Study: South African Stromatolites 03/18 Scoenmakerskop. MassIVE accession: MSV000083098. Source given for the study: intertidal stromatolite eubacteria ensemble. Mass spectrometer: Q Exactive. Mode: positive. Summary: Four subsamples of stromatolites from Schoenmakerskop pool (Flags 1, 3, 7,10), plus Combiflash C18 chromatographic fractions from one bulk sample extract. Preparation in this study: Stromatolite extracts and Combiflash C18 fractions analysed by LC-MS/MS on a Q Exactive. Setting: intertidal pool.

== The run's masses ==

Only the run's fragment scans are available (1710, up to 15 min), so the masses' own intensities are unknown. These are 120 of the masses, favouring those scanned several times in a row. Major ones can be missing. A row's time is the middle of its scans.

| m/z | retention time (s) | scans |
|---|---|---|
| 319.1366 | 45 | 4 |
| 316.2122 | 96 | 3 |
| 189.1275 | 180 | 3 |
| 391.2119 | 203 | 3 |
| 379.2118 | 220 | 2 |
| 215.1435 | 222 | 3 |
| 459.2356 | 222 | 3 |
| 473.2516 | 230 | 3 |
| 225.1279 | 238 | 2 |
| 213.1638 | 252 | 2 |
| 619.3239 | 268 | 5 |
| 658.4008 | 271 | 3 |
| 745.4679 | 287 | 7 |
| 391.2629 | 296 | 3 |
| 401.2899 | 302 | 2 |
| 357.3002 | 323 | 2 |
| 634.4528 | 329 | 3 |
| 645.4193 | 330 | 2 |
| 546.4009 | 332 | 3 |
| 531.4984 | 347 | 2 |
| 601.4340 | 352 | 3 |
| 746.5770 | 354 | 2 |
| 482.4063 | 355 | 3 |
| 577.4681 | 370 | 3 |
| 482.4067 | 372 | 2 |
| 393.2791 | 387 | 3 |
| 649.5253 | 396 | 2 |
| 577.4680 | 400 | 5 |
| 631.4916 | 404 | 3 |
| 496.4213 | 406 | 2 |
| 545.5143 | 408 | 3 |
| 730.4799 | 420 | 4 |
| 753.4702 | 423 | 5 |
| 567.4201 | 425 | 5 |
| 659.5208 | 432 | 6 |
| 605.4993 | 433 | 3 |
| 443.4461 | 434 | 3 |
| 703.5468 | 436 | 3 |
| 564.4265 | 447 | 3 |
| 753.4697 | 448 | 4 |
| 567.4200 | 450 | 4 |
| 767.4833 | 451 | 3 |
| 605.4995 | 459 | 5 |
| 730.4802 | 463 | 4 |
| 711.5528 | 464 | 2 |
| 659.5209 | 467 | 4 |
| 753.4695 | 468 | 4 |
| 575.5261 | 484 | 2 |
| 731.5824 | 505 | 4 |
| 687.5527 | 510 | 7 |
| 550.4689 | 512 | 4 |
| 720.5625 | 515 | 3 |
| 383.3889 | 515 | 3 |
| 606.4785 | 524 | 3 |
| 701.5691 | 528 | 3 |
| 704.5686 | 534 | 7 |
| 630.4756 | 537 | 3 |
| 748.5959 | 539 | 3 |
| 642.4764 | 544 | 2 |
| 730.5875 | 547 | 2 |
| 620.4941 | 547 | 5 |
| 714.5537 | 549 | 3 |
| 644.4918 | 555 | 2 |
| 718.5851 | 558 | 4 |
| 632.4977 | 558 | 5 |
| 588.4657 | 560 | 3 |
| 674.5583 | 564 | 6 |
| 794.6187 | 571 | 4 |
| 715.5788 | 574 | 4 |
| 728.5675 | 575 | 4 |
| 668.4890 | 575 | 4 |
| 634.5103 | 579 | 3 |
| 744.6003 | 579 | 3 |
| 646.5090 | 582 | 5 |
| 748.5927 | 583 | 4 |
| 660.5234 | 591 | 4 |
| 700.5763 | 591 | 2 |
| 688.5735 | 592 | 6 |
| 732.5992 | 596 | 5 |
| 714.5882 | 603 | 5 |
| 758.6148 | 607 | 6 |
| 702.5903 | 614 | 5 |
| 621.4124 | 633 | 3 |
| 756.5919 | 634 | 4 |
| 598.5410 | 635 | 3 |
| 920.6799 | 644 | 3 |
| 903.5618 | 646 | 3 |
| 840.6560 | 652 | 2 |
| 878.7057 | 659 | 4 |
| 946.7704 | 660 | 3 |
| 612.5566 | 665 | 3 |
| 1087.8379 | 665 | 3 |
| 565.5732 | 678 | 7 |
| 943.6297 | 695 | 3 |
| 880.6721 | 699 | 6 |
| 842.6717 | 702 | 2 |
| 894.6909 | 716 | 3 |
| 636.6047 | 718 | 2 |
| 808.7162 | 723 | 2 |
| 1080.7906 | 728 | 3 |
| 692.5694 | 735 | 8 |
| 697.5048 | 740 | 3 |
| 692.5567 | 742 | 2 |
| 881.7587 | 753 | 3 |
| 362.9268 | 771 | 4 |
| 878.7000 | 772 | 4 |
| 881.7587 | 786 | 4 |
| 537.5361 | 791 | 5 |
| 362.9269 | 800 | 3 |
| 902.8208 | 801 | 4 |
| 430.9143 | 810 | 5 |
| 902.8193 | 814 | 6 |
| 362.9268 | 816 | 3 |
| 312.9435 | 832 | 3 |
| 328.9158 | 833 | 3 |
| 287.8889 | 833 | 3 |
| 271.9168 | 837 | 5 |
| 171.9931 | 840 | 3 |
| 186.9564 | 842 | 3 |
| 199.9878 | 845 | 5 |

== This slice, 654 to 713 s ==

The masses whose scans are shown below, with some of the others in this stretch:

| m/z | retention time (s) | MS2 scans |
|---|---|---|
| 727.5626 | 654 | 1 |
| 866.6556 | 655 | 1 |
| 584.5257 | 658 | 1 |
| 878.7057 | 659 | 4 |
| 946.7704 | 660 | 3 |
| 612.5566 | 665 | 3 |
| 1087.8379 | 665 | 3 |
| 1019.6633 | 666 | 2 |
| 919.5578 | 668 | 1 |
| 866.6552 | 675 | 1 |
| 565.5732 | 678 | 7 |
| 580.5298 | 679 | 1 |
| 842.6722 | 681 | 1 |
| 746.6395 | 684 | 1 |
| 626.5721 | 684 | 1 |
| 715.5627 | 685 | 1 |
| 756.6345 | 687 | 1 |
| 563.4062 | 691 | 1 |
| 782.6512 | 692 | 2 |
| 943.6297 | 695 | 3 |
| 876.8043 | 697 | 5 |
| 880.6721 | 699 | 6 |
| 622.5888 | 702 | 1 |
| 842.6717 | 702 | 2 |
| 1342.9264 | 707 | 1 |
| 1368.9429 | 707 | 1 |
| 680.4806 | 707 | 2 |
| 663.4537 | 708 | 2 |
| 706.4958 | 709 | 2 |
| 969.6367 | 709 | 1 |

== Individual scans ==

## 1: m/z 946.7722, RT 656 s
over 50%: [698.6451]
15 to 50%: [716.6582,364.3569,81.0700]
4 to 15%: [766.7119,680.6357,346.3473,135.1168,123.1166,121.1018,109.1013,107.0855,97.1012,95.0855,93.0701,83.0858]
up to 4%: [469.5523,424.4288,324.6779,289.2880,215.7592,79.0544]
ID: Low-mass fragments fit 135.1168 C10H15+, 123.1166 C9H15+, 109.1013 C8H13+, 95.0855 C7H11+, 93.0701 C7H9+, 83.0858 C6H11+, 81.0700 C6H9+.

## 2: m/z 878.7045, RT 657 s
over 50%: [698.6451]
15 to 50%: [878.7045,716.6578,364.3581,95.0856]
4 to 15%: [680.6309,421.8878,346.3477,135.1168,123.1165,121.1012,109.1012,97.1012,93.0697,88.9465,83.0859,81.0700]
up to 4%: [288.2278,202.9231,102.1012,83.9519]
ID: A weak lead: HexCer 46:3;O4, C52H97NO10, [M+H-H2O]+. Confidence 0.54.
Assigned peaks:
81.0700 C6H9+
83.0859 C6H11+
93.0697 C7H9+
95.0856 C7H11+
97.1012 C7H13+
109.1012 C8H13+
123.1165 C9H15+
135.1168 C10H15+
346.3477 C24H44N+
364.3581 C24H46NO+
698.6451 C46H84NO3+
716.6578 C46H86NO4+
878.7045 C52H96NO9+ precursor

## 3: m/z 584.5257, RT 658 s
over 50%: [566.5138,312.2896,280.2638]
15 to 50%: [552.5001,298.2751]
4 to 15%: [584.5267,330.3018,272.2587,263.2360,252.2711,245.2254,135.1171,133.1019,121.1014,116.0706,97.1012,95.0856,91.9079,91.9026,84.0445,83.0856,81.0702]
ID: A weak lead: Cer 35:1;O4, C35H69NO5, [M+H]+. Confidence 0.54.
Assigned peaks:
81.0702 C6H9+
83.0856 C6H11+
84.0445 C4H6NO+
95.0856 C7H11+
97.1012 C7H13+
116.0706 C5H10NO2+
133.1019 C10H13+
135.1171 C10H15+
263.2360 C18H31O+
272.2587 C16H34NO2+
280.2638 C18H34NO+
298.2751 C18H36NO2+
312.2896 C19H38NO2+
330.3018 C19H40NO3+
552.5001 C34H66NO4+
566.5138 C35H68NO4+
584.5267 C35H70NO5+ precursor

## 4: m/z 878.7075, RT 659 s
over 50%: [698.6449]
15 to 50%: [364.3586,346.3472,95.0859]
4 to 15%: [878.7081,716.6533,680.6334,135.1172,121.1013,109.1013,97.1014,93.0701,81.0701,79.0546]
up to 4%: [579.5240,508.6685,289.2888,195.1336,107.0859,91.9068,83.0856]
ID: A weak lead: HexCer 46:3;O4, C52H97NO10, [M+H-H2O]+. Confidence 0.54.
Assigned peaks:
79.0546 C6H7+
81.0701 C6H9+
93.0701 C7H9+
95.0859 C7H11+
97.1014 C7H13+
109.1013 C8H13+
135.1172 C10H15+
346.3472 C24H44N+
364.3586 C24H46NO+
680.6334 C46H82NO2+
698.6449 C46H84NO3+
878.7081 C52H96NO9+ precursor

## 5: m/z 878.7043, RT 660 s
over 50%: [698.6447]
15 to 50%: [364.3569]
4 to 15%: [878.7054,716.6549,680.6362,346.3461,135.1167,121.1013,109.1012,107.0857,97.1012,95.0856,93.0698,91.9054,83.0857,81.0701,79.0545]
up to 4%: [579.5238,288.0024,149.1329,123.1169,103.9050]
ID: C52H96NO9+; most likely C52H97NO10 as [M+H-H2O]+. No structure assigned. This scan alone may not settle the call. Confidence 0.72.
Assigned peaks:
79.0545 C6H7+
81.0701 C6H9+
83.0857 C6H11+
93.0698 C7H9+
95.0856 C7H11+
97.1012 C7H13+
107.0857 C8H11+
109.1012 C8H13+
135.1167 C10H15+
346.3461 C24H44N+
364.3569 C24H46NO+
680.6362 C46H82NO2+
698.6447 C46H84NO3+
716.6549 C46H86NO4+
878.7054 C52H96NO9+ precursor

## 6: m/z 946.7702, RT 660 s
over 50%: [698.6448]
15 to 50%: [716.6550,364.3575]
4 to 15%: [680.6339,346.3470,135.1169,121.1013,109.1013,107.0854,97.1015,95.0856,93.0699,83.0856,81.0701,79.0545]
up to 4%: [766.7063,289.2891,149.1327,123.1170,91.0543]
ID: Low-mass fragments fit 135.1169 C10H15+, 109.1013 C8H13+, 95.0856 C7H11+, 93.0699 C7H9+, 83.0856 C6H11+, 81.0701 C6H9+.

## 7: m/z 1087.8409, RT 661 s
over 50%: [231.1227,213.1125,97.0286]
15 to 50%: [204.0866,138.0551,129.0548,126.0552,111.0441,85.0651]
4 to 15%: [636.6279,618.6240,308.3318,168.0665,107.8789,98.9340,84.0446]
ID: Low-mass fragments fit 168.0665 C8H10NO3+, 138.0551 C7H8NO2+, 129.0548 C6H9O3+, 126.0552 C6H8NO2+, 111.0441 C6H7O2+, 97.0286 C5H5O2+, 85.0651 C5H9O+, 84.0446 C4H6NO+.

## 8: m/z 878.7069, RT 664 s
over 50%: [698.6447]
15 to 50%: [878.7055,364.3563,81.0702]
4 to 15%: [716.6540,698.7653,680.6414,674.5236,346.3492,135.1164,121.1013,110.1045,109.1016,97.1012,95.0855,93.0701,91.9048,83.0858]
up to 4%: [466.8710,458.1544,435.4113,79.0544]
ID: A weak lead: HexCer 46:3;O4, C52H97NO10, [M+H-H2O]+. Confidence 0.54.
Assigned peaks:
81.0702 C6H9+
83.0858 C6H11+
93.0701 C7H9+
95.0855 C7H11+
97.1012 C7H13+
109.1016 C8H13+
135.1164 C10H15+
364.3563 C24H46NO+
674.5236 C37H72NO9+
698.6447 C46H84NO3+
716.6540 C46H86NO4+
878.7055 C52H96NO9+ precursor

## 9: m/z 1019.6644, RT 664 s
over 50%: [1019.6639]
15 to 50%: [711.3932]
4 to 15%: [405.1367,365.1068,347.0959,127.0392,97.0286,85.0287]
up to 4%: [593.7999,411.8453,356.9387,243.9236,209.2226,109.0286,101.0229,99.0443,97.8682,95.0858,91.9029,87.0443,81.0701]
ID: Low-mass fragments fit 127.0392 C6H7O3+, 109.0286 C6H5O2+, 99.0443 C5H7O2+, 97.0286 C5H5O2+, 95.0858 C7H11+, 85.0287 C4H5O2+, 81.0701 C6H9+.

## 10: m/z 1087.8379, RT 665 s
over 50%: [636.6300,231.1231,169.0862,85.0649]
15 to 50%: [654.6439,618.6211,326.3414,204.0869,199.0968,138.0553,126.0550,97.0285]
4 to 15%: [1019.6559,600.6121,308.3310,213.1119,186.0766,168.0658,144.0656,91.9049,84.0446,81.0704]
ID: Low-mass fragments fit 168.0658 C8H10NO3+, 144.0656 C6H10NO3+, 138.0553 C7H8NO2+, 126.0550 C6H8NO2+, 97.0285 C5H5O2+, 85.0649 C5H9O+, 84.0446 C4H6NO+, 81.0704 C6H9+.

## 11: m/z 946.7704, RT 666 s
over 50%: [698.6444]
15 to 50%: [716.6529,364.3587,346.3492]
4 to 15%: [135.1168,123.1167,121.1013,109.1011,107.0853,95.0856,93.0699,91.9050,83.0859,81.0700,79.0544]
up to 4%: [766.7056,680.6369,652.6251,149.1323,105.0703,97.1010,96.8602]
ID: Low-mass fragments fit 135.1168 C10H15+, 109.1011 C8H13+, 95.0856 C7H11+, 81.0700 C6H9+.

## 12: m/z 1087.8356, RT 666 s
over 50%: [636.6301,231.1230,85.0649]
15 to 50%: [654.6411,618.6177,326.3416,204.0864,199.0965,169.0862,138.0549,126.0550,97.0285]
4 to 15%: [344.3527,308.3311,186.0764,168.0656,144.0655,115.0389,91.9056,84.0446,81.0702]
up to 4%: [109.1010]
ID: Low-mass fragments fit 168.0656 C8H10NO3+, 126.0550 C6H8NO2+, 115.0389 C5H7O3+, 97.0285 C5H5O2+, 85.0649 C5H9O+, 84.0446 C4H6NO+, 81.0702 C6H9+.

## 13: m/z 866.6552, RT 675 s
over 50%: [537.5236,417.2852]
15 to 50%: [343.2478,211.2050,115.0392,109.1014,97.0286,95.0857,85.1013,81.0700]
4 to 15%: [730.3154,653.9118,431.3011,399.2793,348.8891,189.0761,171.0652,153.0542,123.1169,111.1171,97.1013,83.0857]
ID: C46H92NO13+; most likely C46H88O13 as [M+NH4]+. No structure assigned. Confidence 0.79. Likely class: Glycerolipids.
Assigned peaks:
81.0700 C6H9+
83.0857 C6H11+
85.1013 C6H13+
95.0857 C7H11+
97.0286 C5H5O2+
97.1013 C7H13+
109.1014 C8H13+
111.1171 C8H15+
115.0392 C5H7O3+
123.1169 C9H15+
153.0542 C8H9O3+
171.0652 C8H11O4+
189.0761 C8H13O5+
211.2050 C14H27O+
343.2478 C19H35O5+
417.2852 C22H41O7+
431.3011 C23H43O7+
537.5236 C35H69O3+

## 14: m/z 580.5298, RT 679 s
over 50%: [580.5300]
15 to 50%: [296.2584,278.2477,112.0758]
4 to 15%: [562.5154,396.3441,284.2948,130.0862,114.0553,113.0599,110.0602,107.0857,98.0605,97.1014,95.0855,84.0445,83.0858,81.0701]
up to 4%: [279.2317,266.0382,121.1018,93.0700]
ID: A weak lead: Cer 36:2;O3, C36H69NO4, [M+H]+. Confidence 0.51.
Assigned peaks:
81.0701 C6H9+
83.0858 C6H11+
84.0445 C4H6NO+
93.0700 C7H9+
95.0855 C7H11+
97.1014 C7H13+
98.0605 C5H8NO+
107.0857 C8H11+
110.0602 C6H8NO+
112.0758 C6H10NO+
113.0599 C6H9O2+
114.0553 C5H8NO2+
130.0862 C6H12NO2+
278.2477 C18H32NO+
279.2317 C18H31O2+
284.2948 C18H38NO+
296.2584 C18H34NO2+
580.5300 C36H70NO4+ precursor

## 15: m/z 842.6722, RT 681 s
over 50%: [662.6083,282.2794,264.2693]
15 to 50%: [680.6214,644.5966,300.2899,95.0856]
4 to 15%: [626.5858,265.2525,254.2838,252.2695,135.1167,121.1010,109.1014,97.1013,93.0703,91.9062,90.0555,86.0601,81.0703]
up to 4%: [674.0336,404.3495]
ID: C48H92NO10+; most likely C48H91NO10 as [M+H]+. No structure assigned. Confidence 0.97.
Assigned peaks:
81.0703 C6H9+
86.0601 C4H8NO+
90.0555 C3H8NO2+
93.0703 C7H9+
95.0856 C7H11+
97.1013 C7H13+
109.1014 C8H13+
135.1167 C10H15+
252.2695 C17H34N+
254.2838 C17H36N+
264.2693 C18H34N+
265.2525 C18H33O+
282.2794 C18H36NO+
300.2899 C18H38NO2+
644.5966 C42H78NO3+
662.6083 C42H80NO4+
680.6214 C42H82NO5+

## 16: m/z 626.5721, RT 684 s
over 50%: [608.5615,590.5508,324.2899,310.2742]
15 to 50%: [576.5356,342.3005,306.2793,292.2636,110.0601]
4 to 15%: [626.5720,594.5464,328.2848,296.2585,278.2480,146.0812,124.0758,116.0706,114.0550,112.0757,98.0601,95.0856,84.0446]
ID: C38H76NO5+; most likely C38H75NO5 as [M+H]+. No structure assigned. Confidence 0.97.
Assigned peaks:
84.0446 C4H6NO+
95.0856 C7H11+
98.0601 C5H8NO+
110.0601 C6H8NO+
112.0757 C6H10NO+
114.0550 C5H8NO2+
116.0706 C5H10NO2+
124.0758 C7H10NO+
146.0812 C6H12NO3+
278.2480 C18H32NO+
292.2636 C19H34NO+
296.2585 C18H34NO2+
306.2793 C20H36NO+
310.2742 C19H36NO2+
324.2899 C20H38NO2+
328.2848 C19H38NO3+
342.3005 C20H40NO3+
576.5356 C37H70NO3+
590.5508 C38H72NO3+
594.5464 C37H72NO4+
608.5615 C38H74NO4+
626.5720 C38H76NO5+ precursor

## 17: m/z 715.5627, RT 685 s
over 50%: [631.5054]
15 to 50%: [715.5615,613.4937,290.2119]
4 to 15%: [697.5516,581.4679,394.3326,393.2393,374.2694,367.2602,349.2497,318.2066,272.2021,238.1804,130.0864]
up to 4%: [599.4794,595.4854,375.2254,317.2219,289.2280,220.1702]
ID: Candidate ion formulas, none certain: C43H75N2O6+ 0.53. If right, neutral C43H74N2O6, [M+H]+. If C43H75N2O6+: fragment formulas: 697.5516 C43H73N2O5+, 631.5054 C38H67N2O5+, 613.4937 C38H65N2O4+, 581.4679 C37H61N2O3+, 394.3326 C24H44NO3+, 393.2393 C21H33N2O5+, 374.2694 C23H36NO3+, 367.2602 C20H35N2O4+, 349.2497 C20H33N2O3+, 318.2066 C19H28NO3+, 290.2119 C18H28NO2+, 272.2021 C18H26NO+, 238.1804 C14H24NO2+, 130.0864 C6H12NO2+.

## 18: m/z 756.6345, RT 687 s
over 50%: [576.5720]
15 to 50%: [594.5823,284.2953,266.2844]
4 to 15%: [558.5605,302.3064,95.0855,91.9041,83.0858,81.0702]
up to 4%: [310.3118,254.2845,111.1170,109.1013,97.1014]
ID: Probably HexCer 38:1;O2, C44H85NO8, as [M+H]+. Confidence 0.77.
Assigned peaks:
81.0702 C6H9+
83.0858 C6H11+
95.0855 C7H11+
266.2844 C18H36N+
284.2953 C18H38NO+
302.3064 C18H40NO2+
558.5605 C38H72NO+
576.5720 C38H74NO2+
594.5823 C38H76NO3+

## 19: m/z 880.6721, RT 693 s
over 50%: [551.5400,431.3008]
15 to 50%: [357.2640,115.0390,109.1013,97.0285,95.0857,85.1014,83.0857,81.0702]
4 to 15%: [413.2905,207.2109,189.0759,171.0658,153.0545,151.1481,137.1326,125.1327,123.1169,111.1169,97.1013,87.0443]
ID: Low-mass fragments fit 151.1481 C11H19+, 137.1326 C10H17+, 125.1327 C9H17+, 123.1169 C9H15+, 115.0390 C5H7O3+, 111.1169 C8H15+, 109.1013 C8H13+, 97.1013 C7H13+, 97.0285 C5H5O2+, 95.0857 C7H11+, 87.0443 C4H7O2+, 85.1014 C6H13+, 83.0857 C6H11+, 81.0702 C6H9+.

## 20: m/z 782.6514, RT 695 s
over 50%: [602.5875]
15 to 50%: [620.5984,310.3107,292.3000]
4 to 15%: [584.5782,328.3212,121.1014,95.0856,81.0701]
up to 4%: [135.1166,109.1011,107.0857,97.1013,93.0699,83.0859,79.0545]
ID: The ion is C46H88NO8+. Confidence 1.00. Likely class: Sphingolipids.
Assigned peaks:
81.0701 C6H9+
95.0856 C7H11+
292.3000 C20H38N+
310.3107 C20H40NO+
328.3212 C20H42NO2+
584.5782 C40H74NO+
602.5875 C40H76NO2+
620.5984 C40H78NO3+

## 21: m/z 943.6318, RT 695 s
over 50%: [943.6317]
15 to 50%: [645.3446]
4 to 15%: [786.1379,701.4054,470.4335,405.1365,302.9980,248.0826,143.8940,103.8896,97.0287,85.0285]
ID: Low-mass fragments fit 97.0287 C5H5O2+, 85.0285 C4H5O2+.

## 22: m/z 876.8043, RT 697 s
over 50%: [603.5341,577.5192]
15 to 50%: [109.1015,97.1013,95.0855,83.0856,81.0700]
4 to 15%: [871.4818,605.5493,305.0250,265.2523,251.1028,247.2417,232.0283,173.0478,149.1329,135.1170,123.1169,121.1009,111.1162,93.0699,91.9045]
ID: Level 3: TG 52:2 | C55H102O6 | [M+NH4]+.
Assigned peaks:
81.0700 C6H9+
83.0856 C6H11+
93.0699 C7H9+
95.0855 C7H11+
97.1013 C7H13+
109.1015 C8H13+
111.1162 C8H15+
123.1169 C9H15+
135.1170 C10H15+
149.1329 C11H17+
247.2417 C18H31+
265.2523 C18H33O+
577.5192 C37H69O4+
603.5341 C39H71O4+
605.5493 C39H73O4+

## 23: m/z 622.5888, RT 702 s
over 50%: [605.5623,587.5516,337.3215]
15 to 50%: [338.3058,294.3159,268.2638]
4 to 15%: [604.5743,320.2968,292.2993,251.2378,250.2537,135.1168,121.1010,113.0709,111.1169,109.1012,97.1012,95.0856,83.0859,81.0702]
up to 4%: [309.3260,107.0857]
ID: Candidate ion formulas, none certain: C38H76N3O3+ 0.90. If right, neutral C38H75N3O3, [M+H]+. If C38H76N3O3+: peaks explained: 605.5623 C38H73N2O3+, 587.5516 C38H71N2O2+, 338.3058 C21H40NO2+, 337.3215 C21H41N2O+, 294.3159 C20H40N+, 292.2993 C20H38N+, 268.2638 C17H34NO+, 251.2378 C17H31O+, 250.2537 C17H32N+, 135.1168 C10H15+, 113.0709 C5H9N2O+, 111.1169 C8H15+, 109.1012 C8H13+, 97.1012 C7H13+, 95.0856 C7H11+, 83.0859 C6H11+, 81.0702 C6H9+. Neutral losses: NH3 to 605.5623, H2O + NH3 to 587.5516.

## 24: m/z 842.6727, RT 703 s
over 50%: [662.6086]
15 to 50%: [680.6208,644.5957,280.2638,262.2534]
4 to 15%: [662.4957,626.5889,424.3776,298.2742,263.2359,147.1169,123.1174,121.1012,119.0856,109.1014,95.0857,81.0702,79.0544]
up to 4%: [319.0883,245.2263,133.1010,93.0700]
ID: A weak lead: HexCer 42:2;O4, C48H91NO10, [M+H]+. Confidence 0.70.
Assigned peaks:
79.0544 C6H7+
81.0702 C6H9+
95.0857 C7H11+
109.1014 C8H13+
119.0856 C9H11+
123.1174 C9H15+
147.1169 C11H15+
262.2534 C18H32N+
280.2638 C18H34NO+
298.2742 C18H36NO2+
424.3776 C26H50NO3+
662.6086 C42H80NO4+
680.6208 C42H82NO5+

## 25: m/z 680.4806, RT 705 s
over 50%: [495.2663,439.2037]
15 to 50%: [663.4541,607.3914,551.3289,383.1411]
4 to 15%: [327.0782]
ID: [M+NH4]+ of C42H63O4P, probably Tris(2,4-di-tert-butylphenyl)phosphate, CC(C)(C)c1ccc(OP(=O)(Oc2ccc(C(C)(C)C)cc2C(C)(C)C)Oc2ccc(C(C)(C)C)cc2C(C)(C)C)c(C(C)(C)C)c1. Confidence 0.84. Likely class: Organic phosphoric acids and derivatives.
Assigned peaks:
327.0782 C18H16O4P+
383.1411 C22H24O4P+
439.2037 C26H32O4P+
495.2663 C30H40O4P+
551.3289 C34H48O4P+
607.3914 C38H56O4P+
663.4541 C42H64O4P+
Chance of each structure for C42H63O4P [M+NH4]+:
Tris(2,4-di-tert-butylphenyl)phosphate, CC(C)(C)c1ccc(OP(=O)(Oc2ccc(C(C)(C)C)cc2C(C)(C)C)Oc2ccc(C(C)(C)C)cc2C(C)(C)C)c(C(C)(C)C)c1: 84%
other: 16%

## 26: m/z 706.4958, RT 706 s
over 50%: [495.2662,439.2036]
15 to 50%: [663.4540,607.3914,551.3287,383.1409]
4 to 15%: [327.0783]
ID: Candidate ion formulas, none certain: C46H64N3O3+ 0.14.

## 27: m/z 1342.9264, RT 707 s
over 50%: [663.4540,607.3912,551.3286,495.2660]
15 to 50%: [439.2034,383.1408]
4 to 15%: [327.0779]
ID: Elutes with scan 25, and together they fit one molecule, C42H63O4P, as [M+NH4]+ there and [2M+NH4]+ here. The ion is then C84H130NO8P2+.

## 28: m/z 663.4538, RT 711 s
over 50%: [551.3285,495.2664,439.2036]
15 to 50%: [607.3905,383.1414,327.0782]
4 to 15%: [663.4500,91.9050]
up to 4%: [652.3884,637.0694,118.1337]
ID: Comes out with scan 25, and together they fit one molecule, C42H63O4P, as [M+NH4]+ there and [M+H]+ here. Putatively Tris(2,4-di-tert-butylphenyl)phosphate (C42H63O4P, [M+H]+): CC(C)(C)c1ccc(OP(=O)(Oc2ccc(C(C)(C)C)cc2C(C)(C)C)Oc2ccc(C(C)(C)C)cc2C(C)(C)C)c(C(C)(C)C)c1 Stereochemistry is not determined.
Assigned peaks:
383.1414 C22H24O4P+
439.2036 C26H32O4P+
495.2664 C30H40O4P+
551.3285 C34H48O4P+
607.3905 C38H56O4P+
663.4500 C42H64O4P+ precursor

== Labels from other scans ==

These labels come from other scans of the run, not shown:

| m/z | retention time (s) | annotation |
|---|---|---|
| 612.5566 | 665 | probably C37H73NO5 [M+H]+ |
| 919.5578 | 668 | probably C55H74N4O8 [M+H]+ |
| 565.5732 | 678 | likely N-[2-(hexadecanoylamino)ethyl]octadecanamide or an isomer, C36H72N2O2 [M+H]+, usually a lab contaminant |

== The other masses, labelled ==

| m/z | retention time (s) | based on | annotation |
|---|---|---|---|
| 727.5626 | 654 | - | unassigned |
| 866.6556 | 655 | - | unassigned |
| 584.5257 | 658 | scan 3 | tentatively Cer 35:1;O4, C35H69NO5 [M+H]+ |
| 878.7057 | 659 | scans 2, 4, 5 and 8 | tentatively HexCer 46:3;O4, C52H97NO10 [M+H-H2O]+ |
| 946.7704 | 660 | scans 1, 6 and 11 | unassigned |
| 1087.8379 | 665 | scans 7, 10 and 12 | unassigned |
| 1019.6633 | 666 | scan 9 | unassigned |
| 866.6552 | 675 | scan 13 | probably C46H88O13 [M+NH4]+ |
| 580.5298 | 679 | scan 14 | tentatively Cer 36:2;O3, C36H69NO4 [M+H]+ |
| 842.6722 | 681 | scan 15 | probably C48H91NO10 [M+H]+ |
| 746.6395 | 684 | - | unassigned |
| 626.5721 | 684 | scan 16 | probably C38H75NO5 [M+H]+ |
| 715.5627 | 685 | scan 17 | unassigned |
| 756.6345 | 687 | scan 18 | likely HexCer 38:1;O2, C44H85NO8 [M+H]+ |
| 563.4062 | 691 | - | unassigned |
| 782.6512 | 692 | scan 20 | C46H88NO8+ |
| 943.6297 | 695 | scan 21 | unassigned |
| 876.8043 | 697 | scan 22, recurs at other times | TG 52:2, C55H102O6 [M+NH4]+ (perhaps background, or a peak's tail) |
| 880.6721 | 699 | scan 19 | unassigned |
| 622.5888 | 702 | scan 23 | unassigned |
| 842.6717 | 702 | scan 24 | tentatively HexCer 42:2;O4, C48H91NO10 [M+H]+ |
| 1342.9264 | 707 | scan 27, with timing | probably [2M+NH4]+ of the molecule that gives 663.4537 (putatively Tris(2,4-di-tert-butylphenyl)phosphate), usually a lab contaminant |
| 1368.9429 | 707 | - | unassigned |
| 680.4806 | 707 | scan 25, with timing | probably [M+NH4]+ of the molecule that gives 663.4537 (putatively Tris(2,4-di-tert-butylphenyl)phosphate), usually a lab contaminant |
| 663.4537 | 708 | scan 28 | putatively Tris(2,4-di-tert-butylphenyl)phosphate, C42H63O4P [M+H]+, usually a lab contaminant |
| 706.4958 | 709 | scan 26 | unassigned |
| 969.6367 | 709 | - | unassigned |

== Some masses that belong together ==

- At 708 s, 3 masses probably come from one molecule, putatively Tris(2,4-di-tert-butylphenyl)phosphate (C42H63O4P), usually a lab contaminant: 663.4537 [M+H]+, 680.4806 [M+NH4]+ and 1342.9264 [2M+NH4]+.